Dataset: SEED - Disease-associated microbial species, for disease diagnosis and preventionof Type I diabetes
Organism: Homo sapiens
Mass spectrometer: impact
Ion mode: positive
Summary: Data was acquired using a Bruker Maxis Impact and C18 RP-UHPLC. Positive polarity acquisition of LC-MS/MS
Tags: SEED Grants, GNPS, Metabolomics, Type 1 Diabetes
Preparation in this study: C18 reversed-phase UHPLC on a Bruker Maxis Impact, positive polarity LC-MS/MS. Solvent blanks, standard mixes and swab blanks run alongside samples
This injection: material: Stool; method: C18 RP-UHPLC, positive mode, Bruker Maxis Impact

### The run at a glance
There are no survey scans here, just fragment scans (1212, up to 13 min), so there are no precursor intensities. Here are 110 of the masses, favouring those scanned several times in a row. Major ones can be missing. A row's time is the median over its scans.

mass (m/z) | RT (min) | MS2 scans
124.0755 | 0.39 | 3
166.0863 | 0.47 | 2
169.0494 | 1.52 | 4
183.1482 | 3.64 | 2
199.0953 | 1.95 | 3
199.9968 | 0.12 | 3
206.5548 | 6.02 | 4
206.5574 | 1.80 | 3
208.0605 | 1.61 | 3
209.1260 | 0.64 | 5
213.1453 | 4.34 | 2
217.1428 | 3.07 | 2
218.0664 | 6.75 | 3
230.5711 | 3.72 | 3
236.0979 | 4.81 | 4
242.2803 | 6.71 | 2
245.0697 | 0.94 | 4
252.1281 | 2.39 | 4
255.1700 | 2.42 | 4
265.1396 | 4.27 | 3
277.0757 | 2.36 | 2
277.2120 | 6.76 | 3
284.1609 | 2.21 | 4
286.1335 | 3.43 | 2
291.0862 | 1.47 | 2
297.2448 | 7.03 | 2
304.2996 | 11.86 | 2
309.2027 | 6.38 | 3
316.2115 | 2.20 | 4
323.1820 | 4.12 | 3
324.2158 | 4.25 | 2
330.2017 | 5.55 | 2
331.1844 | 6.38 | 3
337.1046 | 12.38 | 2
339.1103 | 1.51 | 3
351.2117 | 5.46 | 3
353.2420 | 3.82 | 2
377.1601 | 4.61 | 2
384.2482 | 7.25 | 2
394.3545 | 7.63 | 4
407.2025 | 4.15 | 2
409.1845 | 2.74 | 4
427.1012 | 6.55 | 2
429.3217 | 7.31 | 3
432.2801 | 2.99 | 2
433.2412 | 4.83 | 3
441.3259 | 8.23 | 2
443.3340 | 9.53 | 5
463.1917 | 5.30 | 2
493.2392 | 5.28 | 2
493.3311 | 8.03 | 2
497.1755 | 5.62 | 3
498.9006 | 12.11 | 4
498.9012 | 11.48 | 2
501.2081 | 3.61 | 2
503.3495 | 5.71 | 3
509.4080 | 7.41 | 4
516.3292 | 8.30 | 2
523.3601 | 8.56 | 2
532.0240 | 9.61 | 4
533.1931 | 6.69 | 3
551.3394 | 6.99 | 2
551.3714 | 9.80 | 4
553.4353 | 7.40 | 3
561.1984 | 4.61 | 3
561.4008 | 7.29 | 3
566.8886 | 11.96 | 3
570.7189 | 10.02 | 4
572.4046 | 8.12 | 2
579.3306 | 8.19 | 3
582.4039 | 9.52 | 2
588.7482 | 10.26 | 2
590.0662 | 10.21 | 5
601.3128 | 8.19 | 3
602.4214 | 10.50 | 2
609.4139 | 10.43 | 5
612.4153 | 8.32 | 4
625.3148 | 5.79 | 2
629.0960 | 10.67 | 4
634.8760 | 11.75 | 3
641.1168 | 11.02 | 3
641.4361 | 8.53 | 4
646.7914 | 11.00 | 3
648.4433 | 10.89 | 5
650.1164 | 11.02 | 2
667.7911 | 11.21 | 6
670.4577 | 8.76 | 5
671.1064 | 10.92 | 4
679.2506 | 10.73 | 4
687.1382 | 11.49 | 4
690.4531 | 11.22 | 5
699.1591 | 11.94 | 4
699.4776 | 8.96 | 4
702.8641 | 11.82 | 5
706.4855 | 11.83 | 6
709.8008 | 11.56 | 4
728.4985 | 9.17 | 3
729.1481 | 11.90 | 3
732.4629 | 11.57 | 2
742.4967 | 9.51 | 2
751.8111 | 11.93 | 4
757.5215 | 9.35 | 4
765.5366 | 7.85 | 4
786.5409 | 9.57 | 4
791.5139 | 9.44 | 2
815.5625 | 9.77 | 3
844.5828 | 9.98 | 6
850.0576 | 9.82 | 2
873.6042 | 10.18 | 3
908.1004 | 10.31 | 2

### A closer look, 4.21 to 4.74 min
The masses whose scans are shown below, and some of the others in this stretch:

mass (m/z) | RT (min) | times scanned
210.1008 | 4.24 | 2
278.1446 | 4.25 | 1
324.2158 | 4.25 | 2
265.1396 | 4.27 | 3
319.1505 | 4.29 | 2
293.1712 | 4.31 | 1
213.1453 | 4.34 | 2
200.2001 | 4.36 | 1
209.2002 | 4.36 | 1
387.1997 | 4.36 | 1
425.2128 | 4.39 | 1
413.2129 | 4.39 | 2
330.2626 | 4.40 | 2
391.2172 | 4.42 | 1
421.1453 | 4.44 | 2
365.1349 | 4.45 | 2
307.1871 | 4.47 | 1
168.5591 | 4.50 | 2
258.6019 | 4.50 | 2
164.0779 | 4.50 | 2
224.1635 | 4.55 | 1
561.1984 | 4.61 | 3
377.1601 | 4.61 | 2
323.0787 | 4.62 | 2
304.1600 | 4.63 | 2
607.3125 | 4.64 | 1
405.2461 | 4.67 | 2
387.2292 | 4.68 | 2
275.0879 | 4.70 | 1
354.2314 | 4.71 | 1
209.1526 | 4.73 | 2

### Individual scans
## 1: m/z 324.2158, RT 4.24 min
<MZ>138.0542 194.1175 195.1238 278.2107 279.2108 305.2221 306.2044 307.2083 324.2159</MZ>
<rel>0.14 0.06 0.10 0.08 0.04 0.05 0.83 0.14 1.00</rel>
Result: C18H30NO4+; most likely C18H29NO4 as [M+H]+. No structure assigned.

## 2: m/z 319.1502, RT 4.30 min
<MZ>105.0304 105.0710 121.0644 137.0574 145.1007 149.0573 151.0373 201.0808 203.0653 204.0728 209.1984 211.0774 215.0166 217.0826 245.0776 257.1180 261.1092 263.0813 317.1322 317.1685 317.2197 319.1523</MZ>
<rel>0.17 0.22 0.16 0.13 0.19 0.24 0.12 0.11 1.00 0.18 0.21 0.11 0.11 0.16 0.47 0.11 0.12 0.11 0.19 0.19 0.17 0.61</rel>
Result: No annotation.

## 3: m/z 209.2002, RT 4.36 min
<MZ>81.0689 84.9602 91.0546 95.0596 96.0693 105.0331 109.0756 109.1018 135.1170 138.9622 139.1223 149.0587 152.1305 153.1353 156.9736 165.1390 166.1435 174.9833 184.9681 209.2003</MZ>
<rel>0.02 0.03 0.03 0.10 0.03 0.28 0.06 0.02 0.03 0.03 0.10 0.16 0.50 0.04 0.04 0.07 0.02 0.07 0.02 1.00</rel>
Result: C13H25N2+; most likely C13H24N2 as [M+H]+. No structure assigned. Likely class: Azoles.
Candidates for C13H24N2 [M+H]+, with the chance of each:
  0.24 2,5-dipentyl-1H-imidazole, CCCCCc1cnc(CCCCC)[nH]1
  0.09 3,5-dipentyl-1H-pyrazole, CCCCCc1cc(CCCCC)[nH]n1
  0.08 4,5-dipentyl-1H-imidazole, CCCCCc1nc[nH]c1CCCCC
  0.59 other

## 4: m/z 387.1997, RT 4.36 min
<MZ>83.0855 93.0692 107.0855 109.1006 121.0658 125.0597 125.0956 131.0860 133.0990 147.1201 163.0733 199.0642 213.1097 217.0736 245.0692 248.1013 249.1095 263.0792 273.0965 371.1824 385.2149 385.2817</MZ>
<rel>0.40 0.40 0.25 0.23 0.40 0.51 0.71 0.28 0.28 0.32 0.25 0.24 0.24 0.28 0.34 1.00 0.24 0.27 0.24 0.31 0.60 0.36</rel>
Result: By mass alone: 83.0855 C6H11+.

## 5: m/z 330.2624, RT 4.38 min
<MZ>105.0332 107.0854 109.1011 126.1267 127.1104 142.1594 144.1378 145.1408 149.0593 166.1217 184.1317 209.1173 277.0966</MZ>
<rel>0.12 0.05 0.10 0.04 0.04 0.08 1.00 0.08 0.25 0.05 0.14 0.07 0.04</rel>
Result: Tentative composition C18H36NO4+.

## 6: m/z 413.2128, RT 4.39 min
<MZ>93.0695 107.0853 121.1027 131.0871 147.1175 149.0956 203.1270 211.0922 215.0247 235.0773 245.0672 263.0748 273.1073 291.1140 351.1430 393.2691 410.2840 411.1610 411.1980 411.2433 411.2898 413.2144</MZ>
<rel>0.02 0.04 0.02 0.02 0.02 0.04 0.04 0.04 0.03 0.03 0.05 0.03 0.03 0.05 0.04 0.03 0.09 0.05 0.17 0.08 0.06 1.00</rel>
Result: Tentative composition C19H34NaO8+. Another ion of the same compound would help confirm this.

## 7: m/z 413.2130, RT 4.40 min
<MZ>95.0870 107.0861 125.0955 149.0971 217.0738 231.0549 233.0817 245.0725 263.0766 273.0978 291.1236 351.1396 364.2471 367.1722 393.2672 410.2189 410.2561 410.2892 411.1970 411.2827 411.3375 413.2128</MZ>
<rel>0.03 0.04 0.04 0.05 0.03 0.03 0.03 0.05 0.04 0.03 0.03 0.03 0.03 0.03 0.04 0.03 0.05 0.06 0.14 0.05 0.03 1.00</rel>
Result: Tentative composition C19H34NaO8+. Another ion of the same compound would help confirm this.

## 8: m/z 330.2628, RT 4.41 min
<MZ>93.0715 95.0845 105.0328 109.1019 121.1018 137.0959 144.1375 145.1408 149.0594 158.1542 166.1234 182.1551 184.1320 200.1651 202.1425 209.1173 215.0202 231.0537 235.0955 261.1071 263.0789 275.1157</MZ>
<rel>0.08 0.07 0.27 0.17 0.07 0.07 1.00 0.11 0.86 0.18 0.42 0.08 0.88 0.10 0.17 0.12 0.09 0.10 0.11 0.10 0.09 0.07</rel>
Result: C18H36NO4+; most likely C18H35NO4 as [M+H]+. No structure assigned.

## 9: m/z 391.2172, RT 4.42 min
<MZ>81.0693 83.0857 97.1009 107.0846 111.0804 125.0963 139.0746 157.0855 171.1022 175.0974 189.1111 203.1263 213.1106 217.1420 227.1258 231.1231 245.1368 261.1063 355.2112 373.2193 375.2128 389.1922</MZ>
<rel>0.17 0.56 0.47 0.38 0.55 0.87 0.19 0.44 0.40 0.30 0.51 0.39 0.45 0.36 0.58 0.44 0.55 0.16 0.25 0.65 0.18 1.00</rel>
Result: By mass alone: 97.1009 C7H13+, 83.0857 C6H11+.

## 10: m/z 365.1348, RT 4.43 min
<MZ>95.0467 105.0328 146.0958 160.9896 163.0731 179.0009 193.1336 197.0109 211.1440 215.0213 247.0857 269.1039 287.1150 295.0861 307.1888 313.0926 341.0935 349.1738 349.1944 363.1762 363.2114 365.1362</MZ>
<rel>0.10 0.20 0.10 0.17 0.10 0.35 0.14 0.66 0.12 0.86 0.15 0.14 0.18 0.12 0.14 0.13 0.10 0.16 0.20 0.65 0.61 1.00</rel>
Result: Tentative composition C20H22NaO5+. Another ion of the same compound would help confirm this. Some main peaks are unassigned, so the spectrum may be mixed.

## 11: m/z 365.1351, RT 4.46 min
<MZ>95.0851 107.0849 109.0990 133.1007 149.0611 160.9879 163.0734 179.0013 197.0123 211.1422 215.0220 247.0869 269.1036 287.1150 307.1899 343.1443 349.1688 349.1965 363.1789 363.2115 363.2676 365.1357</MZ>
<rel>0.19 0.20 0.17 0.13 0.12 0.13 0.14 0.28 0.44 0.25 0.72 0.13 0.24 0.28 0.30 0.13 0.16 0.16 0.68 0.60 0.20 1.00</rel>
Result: Ion formula C20H22NaO5+; adduct and structure open. Another ion of the same compound would help confirm this. Some main peaks are unassigned, so the spectrum may be mixed.

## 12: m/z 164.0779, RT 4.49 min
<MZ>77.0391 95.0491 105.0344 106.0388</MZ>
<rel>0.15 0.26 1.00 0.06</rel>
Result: Ion formula C10H11O2+; adduct and structure open. The selected precursor is its M+1 isotope peak.

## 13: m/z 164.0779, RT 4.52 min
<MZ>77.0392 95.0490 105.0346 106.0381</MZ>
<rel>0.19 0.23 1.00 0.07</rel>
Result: Tentative composition C10H11O2+. The selected precursor is its M+1 isotope peak.

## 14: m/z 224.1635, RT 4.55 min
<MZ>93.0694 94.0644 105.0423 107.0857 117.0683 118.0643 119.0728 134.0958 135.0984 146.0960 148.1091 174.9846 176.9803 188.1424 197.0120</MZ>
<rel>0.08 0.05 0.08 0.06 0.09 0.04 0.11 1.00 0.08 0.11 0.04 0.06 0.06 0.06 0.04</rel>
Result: C13H22NO2+; most likely C13H21NO2 as [M+H]+. No structure assigned.

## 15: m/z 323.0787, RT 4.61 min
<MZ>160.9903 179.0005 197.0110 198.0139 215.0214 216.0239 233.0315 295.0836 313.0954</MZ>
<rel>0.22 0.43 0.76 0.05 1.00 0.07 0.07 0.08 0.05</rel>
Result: Likely metal adduct ion.

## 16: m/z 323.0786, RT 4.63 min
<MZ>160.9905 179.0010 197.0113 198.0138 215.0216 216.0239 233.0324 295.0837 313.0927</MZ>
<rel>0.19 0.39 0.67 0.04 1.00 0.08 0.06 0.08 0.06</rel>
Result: Likely metal adduct ion.

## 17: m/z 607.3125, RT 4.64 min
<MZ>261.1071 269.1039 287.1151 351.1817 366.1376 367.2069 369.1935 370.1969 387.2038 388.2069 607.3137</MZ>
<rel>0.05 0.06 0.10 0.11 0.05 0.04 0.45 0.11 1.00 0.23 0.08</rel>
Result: [M+Na]+ of C30H48O11; a weak lead is Cholic acid glucuronide, CC(CCC(=O)O)C1CCC2C3C(O)CC4CC(OC5OC(C(=O)O)C(O)C(O)C5O)CCC4(C)C3CC(O)C12C or something close to it. A better scan would help confirm this.

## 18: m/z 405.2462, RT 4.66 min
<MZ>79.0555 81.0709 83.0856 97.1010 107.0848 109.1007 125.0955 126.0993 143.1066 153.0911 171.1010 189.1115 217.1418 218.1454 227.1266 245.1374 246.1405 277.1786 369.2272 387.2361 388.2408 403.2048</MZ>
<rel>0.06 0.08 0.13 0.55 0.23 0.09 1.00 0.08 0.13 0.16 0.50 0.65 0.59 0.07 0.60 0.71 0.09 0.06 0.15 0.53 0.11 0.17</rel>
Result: Tentative composition C20H37O8+.

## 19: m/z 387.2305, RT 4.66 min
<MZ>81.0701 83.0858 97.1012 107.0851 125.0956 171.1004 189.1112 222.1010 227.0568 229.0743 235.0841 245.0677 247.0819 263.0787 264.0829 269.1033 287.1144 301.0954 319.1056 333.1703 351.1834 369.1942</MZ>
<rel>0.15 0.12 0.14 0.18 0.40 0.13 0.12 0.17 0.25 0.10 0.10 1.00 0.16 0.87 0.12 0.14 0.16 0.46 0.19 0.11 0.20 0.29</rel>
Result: By mass alone: 97.1012 C7H13+, 83.0858 C6H11+.

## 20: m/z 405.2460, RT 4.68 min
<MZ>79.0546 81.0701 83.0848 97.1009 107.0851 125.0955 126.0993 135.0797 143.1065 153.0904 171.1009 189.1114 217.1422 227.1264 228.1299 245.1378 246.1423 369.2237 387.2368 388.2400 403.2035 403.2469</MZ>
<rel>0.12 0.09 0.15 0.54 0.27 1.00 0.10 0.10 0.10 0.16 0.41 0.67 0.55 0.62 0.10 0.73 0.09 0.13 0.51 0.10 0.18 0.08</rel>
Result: Tentative composition C20H37O8+.

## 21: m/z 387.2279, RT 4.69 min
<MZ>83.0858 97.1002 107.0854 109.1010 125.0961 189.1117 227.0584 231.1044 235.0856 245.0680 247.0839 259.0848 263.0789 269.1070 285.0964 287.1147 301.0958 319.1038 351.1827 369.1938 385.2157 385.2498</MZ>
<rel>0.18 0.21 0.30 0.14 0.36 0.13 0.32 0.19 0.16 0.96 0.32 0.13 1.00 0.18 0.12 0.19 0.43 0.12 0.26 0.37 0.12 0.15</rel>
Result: By mass alone: 97.1002 C7H13+, 83.0858 C6H11+.

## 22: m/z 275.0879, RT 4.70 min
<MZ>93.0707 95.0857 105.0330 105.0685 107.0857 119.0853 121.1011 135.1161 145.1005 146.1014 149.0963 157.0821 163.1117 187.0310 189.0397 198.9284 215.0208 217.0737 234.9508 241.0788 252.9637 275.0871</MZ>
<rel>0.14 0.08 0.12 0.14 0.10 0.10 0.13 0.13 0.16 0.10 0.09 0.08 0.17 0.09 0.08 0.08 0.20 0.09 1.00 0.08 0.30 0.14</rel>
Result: By mass alone: 93.0707 C7H9+.

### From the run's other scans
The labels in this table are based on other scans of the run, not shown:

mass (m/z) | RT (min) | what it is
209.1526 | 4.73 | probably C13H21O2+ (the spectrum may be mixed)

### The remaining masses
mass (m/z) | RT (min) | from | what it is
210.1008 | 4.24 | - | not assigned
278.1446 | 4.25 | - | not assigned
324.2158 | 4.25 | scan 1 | probably C18H29NO4 [M+H]+
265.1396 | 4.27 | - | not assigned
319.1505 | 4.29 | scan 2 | not assigned
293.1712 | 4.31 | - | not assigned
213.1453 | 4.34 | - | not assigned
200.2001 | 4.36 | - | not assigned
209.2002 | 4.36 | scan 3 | probably C13H24N2 [M+H]+
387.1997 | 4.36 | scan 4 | not assigned
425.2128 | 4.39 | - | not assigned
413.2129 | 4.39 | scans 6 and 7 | tentatively C19H34NaO8+
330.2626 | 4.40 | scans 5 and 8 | probably C18H35NO4 [M+H]+
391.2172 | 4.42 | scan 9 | not assigned
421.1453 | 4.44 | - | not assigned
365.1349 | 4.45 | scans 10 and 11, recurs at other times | tentatively C20H22NaO5+ (the spectrum may be mixed) (perhaps background, or a peak's tail)
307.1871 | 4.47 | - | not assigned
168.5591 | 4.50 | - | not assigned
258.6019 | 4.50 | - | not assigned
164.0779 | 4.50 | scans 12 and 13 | perhaps an isotope peak of C10H11O2+
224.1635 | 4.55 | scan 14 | probably C13H21NO2 [M+H]+
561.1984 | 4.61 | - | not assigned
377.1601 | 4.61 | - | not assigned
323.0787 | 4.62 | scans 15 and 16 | probably a metal adduct ion
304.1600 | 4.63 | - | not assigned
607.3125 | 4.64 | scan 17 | tentatively Cholic acid glucuronide or an isomer, C30H48O11 [M+Na]+
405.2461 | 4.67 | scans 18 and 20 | tentatively C20H37O8+
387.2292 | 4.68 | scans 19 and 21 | not assigned
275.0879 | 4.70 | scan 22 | not assigned
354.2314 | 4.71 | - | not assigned